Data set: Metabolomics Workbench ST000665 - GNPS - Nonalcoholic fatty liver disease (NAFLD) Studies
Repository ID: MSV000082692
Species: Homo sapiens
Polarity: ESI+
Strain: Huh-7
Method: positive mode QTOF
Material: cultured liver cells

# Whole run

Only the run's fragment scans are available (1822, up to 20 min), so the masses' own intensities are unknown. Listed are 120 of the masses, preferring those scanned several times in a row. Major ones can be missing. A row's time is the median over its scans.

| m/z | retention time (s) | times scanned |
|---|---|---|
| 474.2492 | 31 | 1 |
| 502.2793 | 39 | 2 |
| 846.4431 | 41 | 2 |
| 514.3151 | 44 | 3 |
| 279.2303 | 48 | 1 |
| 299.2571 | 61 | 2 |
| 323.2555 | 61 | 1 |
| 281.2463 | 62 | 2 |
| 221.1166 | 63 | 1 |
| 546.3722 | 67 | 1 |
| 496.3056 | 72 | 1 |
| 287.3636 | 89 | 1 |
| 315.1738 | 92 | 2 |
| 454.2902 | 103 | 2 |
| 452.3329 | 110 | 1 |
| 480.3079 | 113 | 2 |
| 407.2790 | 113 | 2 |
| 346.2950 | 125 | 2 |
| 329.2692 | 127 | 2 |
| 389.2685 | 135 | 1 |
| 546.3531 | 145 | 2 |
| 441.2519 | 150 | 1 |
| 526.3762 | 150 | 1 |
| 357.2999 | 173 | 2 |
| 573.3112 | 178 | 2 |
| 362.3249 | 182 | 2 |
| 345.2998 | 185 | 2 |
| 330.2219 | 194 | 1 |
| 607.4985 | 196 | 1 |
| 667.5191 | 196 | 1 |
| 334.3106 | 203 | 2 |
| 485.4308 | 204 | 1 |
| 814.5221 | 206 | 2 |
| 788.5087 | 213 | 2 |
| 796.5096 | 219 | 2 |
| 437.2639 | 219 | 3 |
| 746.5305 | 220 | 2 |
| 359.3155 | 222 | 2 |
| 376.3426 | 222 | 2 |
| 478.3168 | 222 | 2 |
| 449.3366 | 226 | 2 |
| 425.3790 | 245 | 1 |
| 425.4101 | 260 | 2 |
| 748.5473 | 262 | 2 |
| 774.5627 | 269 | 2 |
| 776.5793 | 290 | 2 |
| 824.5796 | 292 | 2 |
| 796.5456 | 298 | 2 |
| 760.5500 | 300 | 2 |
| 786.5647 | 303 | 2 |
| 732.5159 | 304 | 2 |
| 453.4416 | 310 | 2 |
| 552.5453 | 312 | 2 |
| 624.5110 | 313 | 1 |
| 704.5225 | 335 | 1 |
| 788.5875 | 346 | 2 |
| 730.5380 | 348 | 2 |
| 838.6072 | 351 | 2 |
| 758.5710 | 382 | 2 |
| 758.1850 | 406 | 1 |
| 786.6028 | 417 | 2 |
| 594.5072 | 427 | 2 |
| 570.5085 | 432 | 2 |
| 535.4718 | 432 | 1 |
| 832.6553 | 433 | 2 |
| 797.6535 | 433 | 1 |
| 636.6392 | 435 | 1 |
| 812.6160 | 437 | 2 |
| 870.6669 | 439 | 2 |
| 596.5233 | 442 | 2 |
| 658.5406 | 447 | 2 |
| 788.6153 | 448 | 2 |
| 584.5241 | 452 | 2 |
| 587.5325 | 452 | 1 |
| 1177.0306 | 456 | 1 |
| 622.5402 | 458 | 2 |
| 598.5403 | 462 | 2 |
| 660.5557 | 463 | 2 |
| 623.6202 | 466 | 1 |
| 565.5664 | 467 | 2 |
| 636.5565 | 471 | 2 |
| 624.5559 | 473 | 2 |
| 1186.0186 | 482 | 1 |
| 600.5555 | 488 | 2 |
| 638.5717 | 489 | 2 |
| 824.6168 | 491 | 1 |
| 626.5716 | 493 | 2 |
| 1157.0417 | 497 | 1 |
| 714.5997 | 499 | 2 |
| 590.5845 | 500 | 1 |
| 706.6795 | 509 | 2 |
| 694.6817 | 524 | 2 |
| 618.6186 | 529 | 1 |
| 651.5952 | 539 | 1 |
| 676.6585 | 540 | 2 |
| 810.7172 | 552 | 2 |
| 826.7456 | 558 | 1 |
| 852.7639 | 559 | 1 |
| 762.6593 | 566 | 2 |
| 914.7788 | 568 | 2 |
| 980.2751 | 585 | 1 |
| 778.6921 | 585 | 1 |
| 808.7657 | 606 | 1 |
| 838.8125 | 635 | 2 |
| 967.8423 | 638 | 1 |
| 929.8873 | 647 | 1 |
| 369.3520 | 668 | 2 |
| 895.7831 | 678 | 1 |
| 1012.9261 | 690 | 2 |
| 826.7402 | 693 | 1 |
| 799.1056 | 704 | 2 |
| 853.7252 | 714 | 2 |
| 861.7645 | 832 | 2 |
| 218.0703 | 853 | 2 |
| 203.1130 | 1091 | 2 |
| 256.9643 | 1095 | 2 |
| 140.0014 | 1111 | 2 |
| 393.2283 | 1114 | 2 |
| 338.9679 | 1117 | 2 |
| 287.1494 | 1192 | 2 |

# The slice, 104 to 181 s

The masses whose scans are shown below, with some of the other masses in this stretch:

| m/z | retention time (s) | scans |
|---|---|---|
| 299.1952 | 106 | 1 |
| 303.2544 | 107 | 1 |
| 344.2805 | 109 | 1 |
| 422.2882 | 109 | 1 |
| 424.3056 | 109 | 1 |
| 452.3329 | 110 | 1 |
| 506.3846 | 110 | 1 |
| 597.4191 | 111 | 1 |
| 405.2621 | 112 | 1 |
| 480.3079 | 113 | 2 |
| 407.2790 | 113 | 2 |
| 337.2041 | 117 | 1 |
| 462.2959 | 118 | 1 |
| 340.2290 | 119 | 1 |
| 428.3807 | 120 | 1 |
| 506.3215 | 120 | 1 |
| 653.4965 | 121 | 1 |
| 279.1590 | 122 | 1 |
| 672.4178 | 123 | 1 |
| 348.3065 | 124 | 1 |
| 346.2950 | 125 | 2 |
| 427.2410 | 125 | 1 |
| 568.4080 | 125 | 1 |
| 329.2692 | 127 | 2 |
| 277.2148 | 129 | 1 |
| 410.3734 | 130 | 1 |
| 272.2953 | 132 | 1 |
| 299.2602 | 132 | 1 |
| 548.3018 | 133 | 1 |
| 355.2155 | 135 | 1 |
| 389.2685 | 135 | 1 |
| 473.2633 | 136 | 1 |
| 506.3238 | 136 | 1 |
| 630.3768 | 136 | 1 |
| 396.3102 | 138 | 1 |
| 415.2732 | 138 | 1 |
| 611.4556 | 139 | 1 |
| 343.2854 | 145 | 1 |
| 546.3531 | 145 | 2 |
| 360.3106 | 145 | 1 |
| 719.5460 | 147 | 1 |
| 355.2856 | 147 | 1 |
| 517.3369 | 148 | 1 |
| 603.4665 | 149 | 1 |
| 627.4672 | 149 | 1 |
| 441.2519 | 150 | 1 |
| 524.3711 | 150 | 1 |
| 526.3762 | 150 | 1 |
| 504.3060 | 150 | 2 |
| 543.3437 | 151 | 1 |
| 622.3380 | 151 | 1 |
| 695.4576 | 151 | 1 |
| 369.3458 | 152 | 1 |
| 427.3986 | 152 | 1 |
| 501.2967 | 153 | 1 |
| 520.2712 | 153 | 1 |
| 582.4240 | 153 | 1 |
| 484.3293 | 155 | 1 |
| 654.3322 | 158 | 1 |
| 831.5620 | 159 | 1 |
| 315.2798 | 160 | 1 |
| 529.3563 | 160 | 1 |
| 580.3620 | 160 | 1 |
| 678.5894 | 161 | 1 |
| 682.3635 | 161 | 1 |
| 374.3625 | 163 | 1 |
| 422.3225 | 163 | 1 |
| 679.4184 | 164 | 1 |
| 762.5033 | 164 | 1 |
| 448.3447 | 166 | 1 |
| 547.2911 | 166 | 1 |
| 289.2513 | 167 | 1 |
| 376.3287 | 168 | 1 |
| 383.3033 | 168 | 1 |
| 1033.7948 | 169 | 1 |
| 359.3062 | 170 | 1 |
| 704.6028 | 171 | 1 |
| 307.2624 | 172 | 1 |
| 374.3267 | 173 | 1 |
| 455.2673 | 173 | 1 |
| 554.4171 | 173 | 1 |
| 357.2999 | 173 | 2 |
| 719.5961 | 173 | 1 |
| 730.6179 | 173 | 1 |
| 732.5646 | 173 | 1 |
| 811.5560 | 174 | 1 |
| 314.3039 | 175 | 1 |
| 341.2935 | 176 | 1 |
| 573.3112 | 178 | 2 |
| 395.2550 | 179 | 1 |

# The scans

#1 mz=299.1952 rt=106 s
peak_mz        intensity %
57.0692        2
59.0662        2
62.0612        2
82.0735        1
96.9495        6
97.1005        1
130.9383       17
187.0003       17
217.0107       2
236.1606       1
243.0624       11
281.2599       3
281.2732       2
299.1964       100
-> Fragments with one fitting formula: 62.0612 C2H8NO+, 57.0692 C4H9+.

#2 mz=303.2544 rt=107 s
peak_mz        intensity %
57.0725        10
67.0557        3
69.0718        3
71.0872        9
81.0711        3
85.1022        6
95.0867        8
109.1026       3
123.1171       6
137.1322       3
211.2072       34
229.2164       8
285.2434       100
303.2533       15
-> C17H34O4, seen as [M+H]+: MG 14:0.
Fragment ions: 81.0711 C6H9+ | 85.1022 C6H13+ | 95.0867 C7H11+ | 123.1171 C9H15+ | 137.1322 C10H17+ | 211.2072 C14H27O+ (loss of C3H8O3) | 229.2164 C14H29O2+ (loss of C3H6O2) | 285.2434 C17H33O3+ (loss of H2O) | 303.2533 C17H35O4+ (precursor)

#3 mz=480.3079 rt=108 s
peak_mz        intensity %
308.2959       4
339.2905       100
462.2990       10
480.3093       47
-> Fragments are those of a lysophosphatidylethanolamine. Mass fits LPE 18:1, C23H46NO7P, as [M+H]+.
Fragment ions: 308.2959 C20H38NO+ (loss of C3H9O6P) | 339.2905 C21H39O3+ (loss of C2H8NO4P) | 462.2990 C23H45NO6P+ (loss of H2O) | 480.3093 C23H47NO7P+ (precursor)

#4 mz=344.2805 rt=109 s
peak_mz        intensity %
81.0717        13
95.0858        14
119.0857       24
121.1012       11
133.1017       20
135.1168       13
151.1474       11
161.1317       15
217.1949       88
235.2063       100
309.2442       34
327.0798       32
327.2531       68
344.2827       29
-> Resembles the [M+NH4]+ spectrum of Nephrosteranic acid (CCCCCCCCCCCC1OC(=O)C(C)C1C(=O)O, m/z 316.2482); the precursor differs by +C2H4. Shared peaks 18, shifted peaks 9. Formula C19H34O4, [M+NH4]+. The scaffold is a hypothesis.
Fragment ions: 95.0858 C7H11+ | 119.0857 C9H11+ | 121.1012 C9H13+ | 133.1017 C10H13+ | 135.1168 C10H15+ | 151.1474 C11H19+ (loss of C8H19NO4) | 217.1949 C16H25+ | 235.2063 C16H27O+ | 309.2442 C19H33O3+ (loss of H2O + NH3) | 327.2531 C19H35O4+ (loss of NH3) | 344.2827 C19H38NO4+ (precursor)

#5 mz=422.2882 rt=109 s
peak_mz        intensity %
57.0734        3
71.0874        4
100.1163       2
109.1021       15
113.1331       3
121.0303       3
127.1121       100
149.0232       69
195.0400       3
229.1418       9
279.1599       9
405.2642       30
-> Likely formula C24H36O5 ([M+NH4]+, ion C24H40NO5+). Estimated probability 0.86.
Fragment ions: 109.1021 C8H13+ | 127.1121 C8H15O+ | 149.0232 C8H5O3+ | 279.1599 C16H23O4+ (loss of C8H17NO) | 405.2642 C24H37O5+ (loss of NH3)

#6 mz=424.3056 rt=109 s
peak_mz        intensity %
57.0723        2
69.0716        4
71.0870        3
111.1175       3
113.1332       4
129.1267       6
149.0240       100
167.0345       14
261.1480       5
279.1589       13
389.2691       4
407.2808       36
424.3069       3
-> Likely formula C24H38O5 ([M+NH4]+, ion C24H42NO5+). Estimated probability 0.99.
Fragment ions: 129.1267 C8H17O+ | 149.0240 C8H5O3+ | 167.0345 C8H7O4+ | 279.1589 C16H23O4+ (loss of C8H19NO) | 407.2808 C24H39O5+ (loss of NH3) | 424.3069 C24H42NO5+ (precursor)

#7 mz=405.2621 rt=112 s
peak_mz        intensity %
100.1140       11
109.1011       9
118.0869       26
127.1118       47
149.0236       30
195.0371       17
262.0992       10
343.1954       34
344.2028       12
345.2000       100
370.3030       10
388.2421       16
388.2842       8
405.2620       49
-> Comes out with scan 5, and the two masses fit one molecule, C24H36O5, as [M+NH4]+ there and [M+H]+ here. Without that clue: Fragments with one fitting formula: 118.0869 C5H12NO2+, 109.1011 C8H13+.

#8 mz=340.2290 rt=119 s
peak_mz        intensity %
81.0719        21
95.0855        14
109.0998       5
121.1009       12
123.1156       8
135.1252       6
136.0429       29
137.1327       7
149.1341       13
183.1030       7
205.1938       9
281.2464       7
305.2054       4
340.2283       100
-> Best ion formula, uncertain: C22H30NO2+. This spectrum alone may not be enough to confirm it.

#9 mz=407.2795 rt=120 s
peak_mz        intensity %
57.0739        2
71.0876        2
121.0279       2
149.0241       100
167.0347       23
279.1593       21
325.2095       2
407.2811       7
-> Elutes with scan 6, and the two masses fit one molecule, C24H38O5, as [M+NH4]+ there and [M+H]+ here. That would make the ion C24H39O5+.
Fragment ions: 149.0241 C8H5O3+ | 167.0347 C8H7O4+ | 279.1593 C16H23O4+ (loss of C8H16O) | 407.2811 C24H39O5+ (precursor)

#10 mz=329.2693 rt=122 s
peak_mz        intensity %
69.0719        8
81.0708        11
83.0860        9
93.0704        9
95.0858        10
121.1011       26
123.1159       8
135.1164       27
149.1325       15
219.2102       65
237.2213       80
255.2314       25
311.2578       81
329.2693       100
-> Composition C19H37O4+; not identified further. Estimated probability 1.00.
Fragment ions: 81.0708 C6H9+ | 83.0860 C6H11+ | 93.0704 C7H9+ | 95.0858 C7H11+ | 121.1011 C9H13+ | 135.1164 C10H15+ | 149.1325 C11H17+ | 219.2102 C16H27+ | 237.2213 C16H29O+ (loss of C3H8O3) | 255.2314 C16H31O2+ (loss of C3H6O2) | 311.2578 C19H35O3+ (loss of H2O) | 329.2693 C19H37O4+ (precursor)

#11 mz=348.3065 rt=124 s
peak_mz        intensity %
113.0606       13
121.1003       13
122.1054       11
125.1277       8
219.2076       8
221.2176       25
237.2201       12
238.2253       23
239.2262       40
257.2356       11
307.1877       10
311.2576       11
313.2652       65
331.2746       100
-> Fragments with one fitting formula: 113.0606 C6H9O2+.

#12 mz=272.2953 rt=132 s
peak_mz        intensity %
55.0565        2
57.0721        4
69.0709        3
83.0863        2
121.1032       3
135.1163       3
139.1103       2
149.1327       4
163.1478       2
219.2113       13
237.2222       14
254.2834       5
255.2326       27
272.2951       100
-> Fragments with one fitting formula: 69.0709 C5H9+.

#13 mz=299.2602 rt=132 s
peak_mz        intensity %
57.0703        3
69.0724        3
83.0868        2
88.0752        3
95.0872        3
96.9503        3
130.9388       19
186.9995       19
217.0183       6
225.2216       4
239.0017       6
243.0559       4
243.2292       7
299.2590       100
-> Fragments with one fitting formula: 88.0752 C4H10NO+, 57.0703 C4H9+.

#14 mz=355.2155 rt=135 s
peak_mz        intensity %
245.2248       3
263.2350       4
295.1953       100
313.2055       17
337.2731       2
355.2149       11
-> Precursor loses C2H2O to 313.2055, C2H4O2 to 295.1953.

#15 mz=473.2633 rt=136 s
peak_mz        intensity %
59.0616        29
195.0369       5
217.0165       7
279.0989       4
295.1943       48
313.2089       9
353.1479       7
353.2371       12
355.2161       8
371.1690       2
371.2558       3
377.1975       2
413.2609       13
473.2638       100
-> Best ion formula, uncertain: C22H43NaO7P+. This ion alone may not settle the call.

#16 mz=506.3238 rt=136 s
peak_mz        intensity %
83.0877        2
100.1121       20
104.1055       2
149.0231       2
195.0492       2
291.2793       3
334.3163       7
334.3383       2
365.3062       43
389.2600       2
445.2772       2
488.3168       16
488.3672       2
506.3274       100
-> lysophosphatidylethanolamine; LPE 20:2; C25H48NO7P; [M+H]+.
Fragment ions: 100.1121 C6H14N+ | 149.0231 C8H5O3+ | 365.3062 C23H41O3+ (loss of C2H8NO4P) | 488.3168 C25H47NO6P+ (loss of H2O) | 506.3274 C25H49NO7P+ (precursor)

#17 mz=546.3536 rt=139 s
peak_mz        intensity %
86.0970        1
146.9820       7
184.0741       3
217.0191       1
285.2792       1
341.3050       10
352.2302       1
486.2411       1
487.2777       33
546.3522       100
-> Level 3: C26H54NO7P | [M+Na]+ | LPC 18:0 or isomer.
Fragment ions: 146.9820 C2H5NaO4P+ | 341.3050 C21H41O3+ | 487.2777 C23H45NaO7P+ (loss of C3H9N) | 546.3522 C26H54NNaO7P+ (precursor)

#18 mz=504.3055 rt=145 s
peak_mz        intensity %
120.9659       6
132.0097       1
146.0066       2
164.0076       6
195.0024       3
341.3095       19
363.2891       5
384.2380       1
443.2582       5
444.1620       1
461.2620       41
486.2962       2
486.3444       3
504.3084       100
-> Lipid LPE 18:0 (C23H48NO7P, [M+Na]+), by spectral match.
Fragment ions: 164.0076 C2H8NNaO4P+ | 195.0024 C3H9NaO6P+ | 363.2891 C21H40NaO3+ (loss of C2H8NO4P) | 461.2620 C21H43NaO7P+ (loss of C2H5N) | 504.3084 C23H48NNaO7P+ (precursor)

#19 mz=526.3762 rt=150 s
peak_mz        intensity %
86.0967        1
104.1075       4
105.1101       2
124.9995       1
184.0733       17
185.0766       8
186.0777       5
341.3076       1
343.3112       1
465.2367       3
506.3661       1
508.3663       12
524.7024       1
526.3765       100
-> Best ion formula, uncertain: C26H55NO7P+. What was isolated is the M+2 isotope of that ion.

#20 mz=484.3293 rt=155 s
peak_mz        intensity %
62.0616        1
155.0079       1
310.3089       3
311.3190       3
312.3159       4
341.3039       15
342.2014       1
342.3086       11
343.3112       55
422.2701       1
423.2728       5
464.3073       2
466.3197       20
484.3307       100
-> Precursor loses H2O to 466.3197, C2H8NO4P to 343.3112.

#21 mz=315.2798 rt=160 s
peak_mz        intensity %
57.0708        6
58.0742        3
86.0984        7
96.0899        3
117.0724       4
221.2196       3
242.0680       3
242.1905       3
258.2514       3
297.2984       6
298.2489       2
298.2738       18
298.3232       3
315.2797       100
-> Fragments with one fitting formula: 57.0708 C4H9+.

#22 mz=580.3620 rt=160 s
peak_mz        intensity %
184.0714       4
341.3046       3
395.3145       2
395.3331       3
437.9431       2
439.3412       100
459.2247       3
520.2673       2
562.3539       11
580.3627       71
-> A weak lead: PE 23:1;O, C28H54NO9P, [M+H]+. Estimated probability 0.87.
Fragment ions: 439.3412 C26H47O5+ (loss of C2H8NO4P) | 562.3539 C28H53NO8P+ (loss of H2O) | 580.3627 C28H55NO9P+ (precursor)

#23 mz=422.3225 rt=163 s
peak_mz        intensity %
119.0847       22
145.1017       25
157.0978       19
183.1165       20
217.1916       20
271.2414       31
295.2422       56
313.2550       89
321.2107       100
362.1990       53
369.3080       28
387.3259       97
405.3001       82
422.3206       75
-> Fragments with one fitting formula: 145.1017 C11H13+.

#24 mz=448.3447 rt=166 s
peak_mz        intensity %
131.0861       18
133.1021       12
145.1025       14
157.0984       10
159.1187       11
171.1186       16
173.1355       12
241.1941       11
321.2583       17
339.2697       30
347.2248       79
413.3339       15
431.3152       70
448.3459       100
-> Composition C27H46NO4+; not identified further. Estimated probability 1.00. Class: Glycerolipids.
Fragment ions: 131.0861 C10H11+ | 133.1021 C10H13+ | 145.1025 C11H13+ | 241.1941 C18H25+ | 321.2583 C24H33+ | 339.2697 C24H35O+ | 431.3152 C27H43O4+ (loss of NH3) | 448.3459 C27H46NO4+ (precursor)

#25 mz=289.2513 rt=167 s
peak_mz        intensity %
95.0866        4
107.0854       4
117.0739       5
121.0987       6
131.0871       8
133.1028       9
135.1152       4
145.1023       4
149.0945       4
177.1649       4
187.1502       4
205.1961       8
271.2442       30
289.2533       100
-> A weak lead: FA 20:3, C20H34O2, [M+H-H2O]+. Estimated probability 0.51.
Fragment ions: 95.0866 C7H11+ (loss of C13H22O) | 107.0854 C8H11+ (loss of C12H22O) | 145.1023 C11H13+ (loss of C9H20O) | 177.1649 C13H21+ (loss of C7H12O) | 205.1961 C15H25+ (loss of C5H8O) | 271.2442 C20H31+ (loss of H2O) | 289.2533 C20H33O+ (precursor)

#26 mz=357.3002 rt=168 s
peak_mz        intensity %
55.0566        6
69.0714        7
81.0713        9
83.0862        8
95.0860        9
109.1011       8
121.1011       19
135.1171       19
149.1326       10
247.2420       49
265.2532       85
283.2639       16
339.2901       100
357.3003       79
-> MG 18:1, C21H40O4, [M+H]+ (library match). The chain is known only by its carbons and double bonds.
Fragment ions: 83.0862 C6H11+ | 95.0860 C7H11+ | 109.1011 C8H13+ | 121.1011 C9H13+ | 135.1171 C10H15+ | 149.1326 C11H17+ | 247.2420 C18H31+ | 265.2532 C18H33O+ (loss of C3H8O3) | 283.2639 C18H35O2+ (loss of C3H6O2) | 339.2901 C21H39O3+ (loss of H2O) | 357.3003 C21H41O4+ (precursor)

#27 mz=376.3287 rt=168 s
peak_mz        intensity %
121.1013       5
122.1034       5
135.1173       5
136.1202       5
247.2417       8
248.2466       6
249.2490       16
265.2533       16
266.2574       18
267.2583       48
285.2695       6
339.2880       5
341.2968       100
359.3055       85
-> Fragments with one fitting formula: 135.1173 C10H15+, 121.1013 C9H13+.

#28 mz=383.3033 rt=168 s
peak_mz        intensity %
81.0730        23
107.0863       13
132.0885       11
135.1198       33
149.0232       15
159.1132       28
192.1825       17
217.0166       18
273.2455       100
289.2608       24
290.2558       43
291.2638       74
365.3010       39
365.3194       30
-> Fragments with one fitting formula: 107.0863 C8H11+.

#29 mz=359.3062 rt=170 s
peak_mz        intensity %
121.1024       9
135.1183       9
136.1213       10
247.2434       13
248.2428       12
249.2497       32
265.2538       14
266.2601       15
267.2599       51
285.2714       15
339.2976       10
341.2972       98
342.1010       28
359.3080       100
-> Precursor loses H2O to 341.2972. Fragments with one fitting formula: 121.1024 C9H13+.

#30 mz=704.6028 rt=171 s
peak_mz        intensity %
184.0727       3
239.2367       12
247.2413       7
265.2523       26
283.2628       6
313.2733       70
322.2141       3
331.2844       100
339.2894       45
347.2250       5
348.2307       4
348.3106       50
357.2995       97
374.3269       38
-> Formula candidates: C40H82NO8+ 0.72. If C40H82NO8+: peaks explained: 374.3269 C21H44NO4+, 357.2995 C21H41O4+, 348.3106 C19H42NO4+, 339.2894 C21H39O3+, 331.2844 C19H39O4+, 313.2733 C19H37O3+, 283.2628 C18H35O2+, 265.2523 C18H33O+, 247.2413 C18H31+, 239.2367 C16H31O+.

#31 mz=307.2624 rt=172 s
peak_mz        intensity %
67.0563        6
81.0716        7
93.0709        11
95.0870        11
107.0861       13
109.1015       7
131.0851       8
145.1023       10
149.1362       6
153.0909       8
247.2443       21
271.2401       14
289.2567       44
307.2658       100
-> Composition C20H35O2+; not identified further. A better scan would help confirm this.

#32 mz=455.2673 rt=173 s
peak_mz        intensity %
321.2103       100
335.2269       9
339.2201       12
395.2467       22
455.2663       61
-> Precursor loses C2H4O2 to 395.2467. Formula candidates: C21H43O8S+ 0.10.

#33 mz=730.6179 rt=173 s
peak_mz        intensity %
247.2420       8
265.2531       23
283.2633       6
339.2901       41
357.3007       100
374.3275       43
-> Appears at about the same time as scan 26, and together they fit one molecule, C21H40O4, as [M+H]+ there and [2M+NH4]+ here. Probably MG 18:1, C21H40O4, as [2M+NH4]+. This ion alone may not settle the call. Estimated probability 0.84.
Fragment ions: 247.2420 C18H31+ | 265.2531 C18H33O+ | 283.2633 C18H35O2+ | 339.2901 C21H39O3+ | 357.3007 C21H41O4+ | 374.3275 C21H44NO4+

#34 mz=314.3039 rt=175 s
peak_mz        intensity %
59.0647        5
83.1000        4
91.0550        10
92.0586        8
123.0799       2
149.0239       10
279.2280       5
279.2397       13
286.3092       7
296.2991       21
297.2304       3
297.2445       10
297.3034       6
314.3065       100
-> Best ion formula, uncertain: C19H40NO2+. A better scan would help confirm this.

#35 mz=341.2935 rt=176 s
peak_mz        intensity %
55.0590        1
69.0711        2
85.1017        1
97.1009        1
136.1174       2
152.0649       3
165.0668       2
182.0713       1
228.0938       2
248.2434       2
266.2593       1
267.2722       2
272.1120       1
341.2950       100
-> Fragments with one fitting formula: 97.1009 C7H13+, 85.1017 C6H13+, 69.0711 C5H9+.

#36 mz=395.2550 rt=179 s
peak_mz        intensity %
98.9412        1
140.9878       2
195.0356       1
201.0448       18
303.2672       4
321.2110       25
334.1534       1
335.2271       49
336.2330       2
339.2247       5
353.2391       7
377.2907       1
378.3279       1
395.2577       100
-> Best ion formula, uncertain: C21H40KO4+. This ion alone may not settle the call.

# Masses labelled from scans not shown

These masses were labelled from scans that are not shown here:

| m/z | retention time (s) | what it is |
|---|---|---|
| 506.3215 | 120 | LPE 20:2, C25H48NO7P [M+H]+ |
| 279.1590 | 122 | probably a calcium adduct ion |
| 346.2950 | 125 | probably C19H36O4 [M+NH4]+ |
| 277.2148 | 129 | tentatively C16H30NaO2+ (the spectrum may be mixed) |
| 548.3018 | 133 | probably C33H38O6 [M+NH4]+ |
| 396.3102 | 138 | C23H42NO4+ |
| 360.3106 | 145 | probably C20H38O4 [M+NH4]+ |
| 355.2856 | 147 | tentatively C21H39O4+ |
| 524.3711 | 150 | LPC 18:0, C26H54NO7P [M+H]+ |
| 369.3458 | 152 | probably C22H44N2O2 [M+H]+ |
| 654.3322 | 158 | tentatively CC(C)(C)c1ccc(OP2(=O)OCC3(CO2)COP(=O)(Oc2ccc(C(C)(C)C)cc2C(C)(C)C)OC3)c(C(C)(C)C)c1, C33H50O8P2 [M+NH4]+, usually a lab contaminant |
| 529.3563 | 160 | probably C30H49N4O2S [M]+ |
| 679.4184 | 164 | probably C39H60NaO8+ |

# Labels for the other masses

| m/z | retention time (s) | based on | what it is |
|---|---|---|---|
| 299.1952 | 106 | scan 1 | not assigned |
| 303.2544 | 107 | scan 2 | putatively MG 14:0, C17H34O4 [M+H]+ |
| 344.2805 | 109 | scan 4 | probably C19H34O4 [M+NH4]+ |
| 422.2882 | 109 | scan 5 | probably C24H36O5 [M+NH4]+ |
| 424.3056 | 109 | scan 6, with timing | probably [M+NH4]+ of the molecule that gives 407.2790 (C24H38O5) |
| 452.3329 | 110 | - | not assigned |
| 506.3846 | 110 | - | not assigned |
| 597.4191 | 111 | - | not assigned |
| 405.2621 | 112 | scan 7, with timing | probably [M+H]+ of the molecule that gives 422.2882 (C24H36O5) |
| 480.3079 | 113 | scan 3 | LPE 18:1, C23H46NO7P [M+H]+ |
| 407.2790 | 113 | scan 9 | probably C24H38O5 [M+H]+ |
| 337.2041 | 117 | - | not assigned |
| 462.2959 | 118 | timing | probably [M+H-H2O]+ of the molecule that gives 480.3079 (LPE 18:1) |
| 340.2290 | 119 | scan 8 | tentatively C22H30NO2+ |
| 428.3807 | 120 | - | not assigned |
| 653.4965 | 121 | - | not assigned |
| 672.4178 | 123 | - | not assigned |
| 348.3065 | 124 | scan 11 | not assigned |
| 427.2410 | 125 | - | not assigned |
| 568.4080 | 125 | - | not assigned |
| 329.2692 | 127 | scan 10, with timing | probably [M+H]+ of the molecule that gives 346.2950 (C19H36O4) |
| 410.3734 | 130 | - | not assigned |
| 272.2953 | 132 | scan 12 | not assigned |
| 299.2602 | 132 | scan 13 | not assigned |
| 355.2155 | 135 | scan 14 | not assigned |
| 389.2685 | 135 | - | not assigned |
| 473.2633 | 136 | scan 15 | tentatively C22H43NaO7P+ |
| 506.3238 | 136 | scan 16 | LPE 20:2, C25H48NO7P [M+H]+ |
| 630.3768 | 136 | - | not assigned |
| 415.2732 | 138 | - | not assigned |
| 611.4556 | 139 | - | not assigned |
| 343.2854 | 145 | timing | probably [M+H]+ of the molecule that gives 360.3106 (C20H38O4) |
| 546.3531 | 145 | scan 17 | tentatively LPC 18:0 or an isomer, C26H54NO7P [M+Na]+ |
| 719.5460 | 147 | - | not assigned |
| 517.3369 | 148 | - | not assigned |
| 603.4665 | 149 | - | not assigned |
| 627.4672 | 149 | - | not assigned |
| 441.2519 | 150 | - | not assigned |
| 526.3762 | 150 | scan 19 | perhaps an isotope peak of C26H55NO7P+ |
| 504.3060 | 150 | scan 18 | putatively LPE 18:0, C23H48NO7P [M+Na]+ |
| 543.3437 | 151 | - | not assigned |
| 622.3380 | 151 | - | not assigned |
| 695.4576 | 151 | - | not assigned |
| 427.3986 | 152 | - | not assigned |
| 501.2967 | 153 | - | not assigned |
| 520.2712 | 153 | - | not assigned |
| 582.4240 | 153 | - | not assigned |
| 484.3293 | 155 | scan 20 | not assigned |
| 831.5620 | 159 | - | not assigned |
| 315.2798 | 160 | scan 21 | not assigned |
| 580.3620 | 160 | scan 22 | tentatively PE 23:1;O, C28H54NO9P [M+H]+ |
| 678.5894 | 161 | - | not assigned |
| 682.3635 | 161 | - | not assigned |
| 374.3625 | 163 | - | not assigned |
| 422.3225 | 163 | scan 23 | not assigned |
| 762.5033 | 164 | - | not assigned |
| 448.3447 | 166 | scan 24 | C27H46NO4+ |
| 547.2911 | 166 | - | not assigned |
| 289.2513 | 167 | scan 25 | tentatively FA 20:3, C20H34O2 [M+H-H2O]+ |
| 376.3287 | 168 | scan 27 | not assigned |
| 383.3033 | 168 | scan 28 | not assigned |
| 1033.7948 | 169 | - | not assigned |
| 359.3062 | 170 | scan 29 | not assigned |
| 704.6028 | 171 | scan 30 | not assigned |
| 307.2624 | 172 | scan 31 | probably C20H35O2+ |
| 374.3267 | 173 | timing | probably [M+NH4]+ of the molecule that gives 357.2999 (putatively MG 18:1) |
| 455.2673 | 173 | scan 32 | not assigned |
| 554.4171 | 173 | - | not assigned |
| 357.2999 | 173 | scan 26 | putatively MG 18:1, C21H40O4 [M+H]+ |
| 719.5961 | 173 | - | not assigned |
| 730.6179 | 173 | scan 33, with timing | probably [2M+NH4]+ of the molecule that gives 357.2999 (putatively MG 18:1) |
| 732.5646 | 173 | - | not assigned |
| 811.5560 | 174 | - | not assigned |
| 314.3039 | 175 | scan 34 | tentatively C19H40NO2+ |
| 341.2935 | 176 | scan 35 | not assigned |
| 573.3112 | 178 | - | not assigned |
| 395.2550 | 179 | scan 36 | tentatively C21H40KO4+ |

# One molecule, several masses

- At 109 s, 2 masses probably come from one molecule, C24H36O5: 422.2882 [M+NH4]+ and 405.2621 [M+H]+.
- At 113 s, 2 masses probably come from one molecule, LPE 18:1 (C23H46NO7P): 480.3079 [M+H]+ and 462.2959 [M+H-H2O]+.
- At 113 s, 2 masses probably come from one molecule, C24H38O5: 407.2790 [M+H]+ and 424.3056 [M+NH4]+.
- At 125 s, 2 masses probably come from one molecule, C19H36O4: 346.2950 [M+NH4]+ and 329.2692 [M+H]+.
- At 145 s, 2 masses probably come from one molecule, C20H38O4: 360.3106 [M+NH4]+ and 343.2854 [M+H]+.
- At 173 s, 3 masses probably come from one molecule, putatively MG 18:1 (C21H40O4): 357.2999 [M+H]+, 374.3267 [M+NH4]+ and 730.6179 [2M+NH4]+.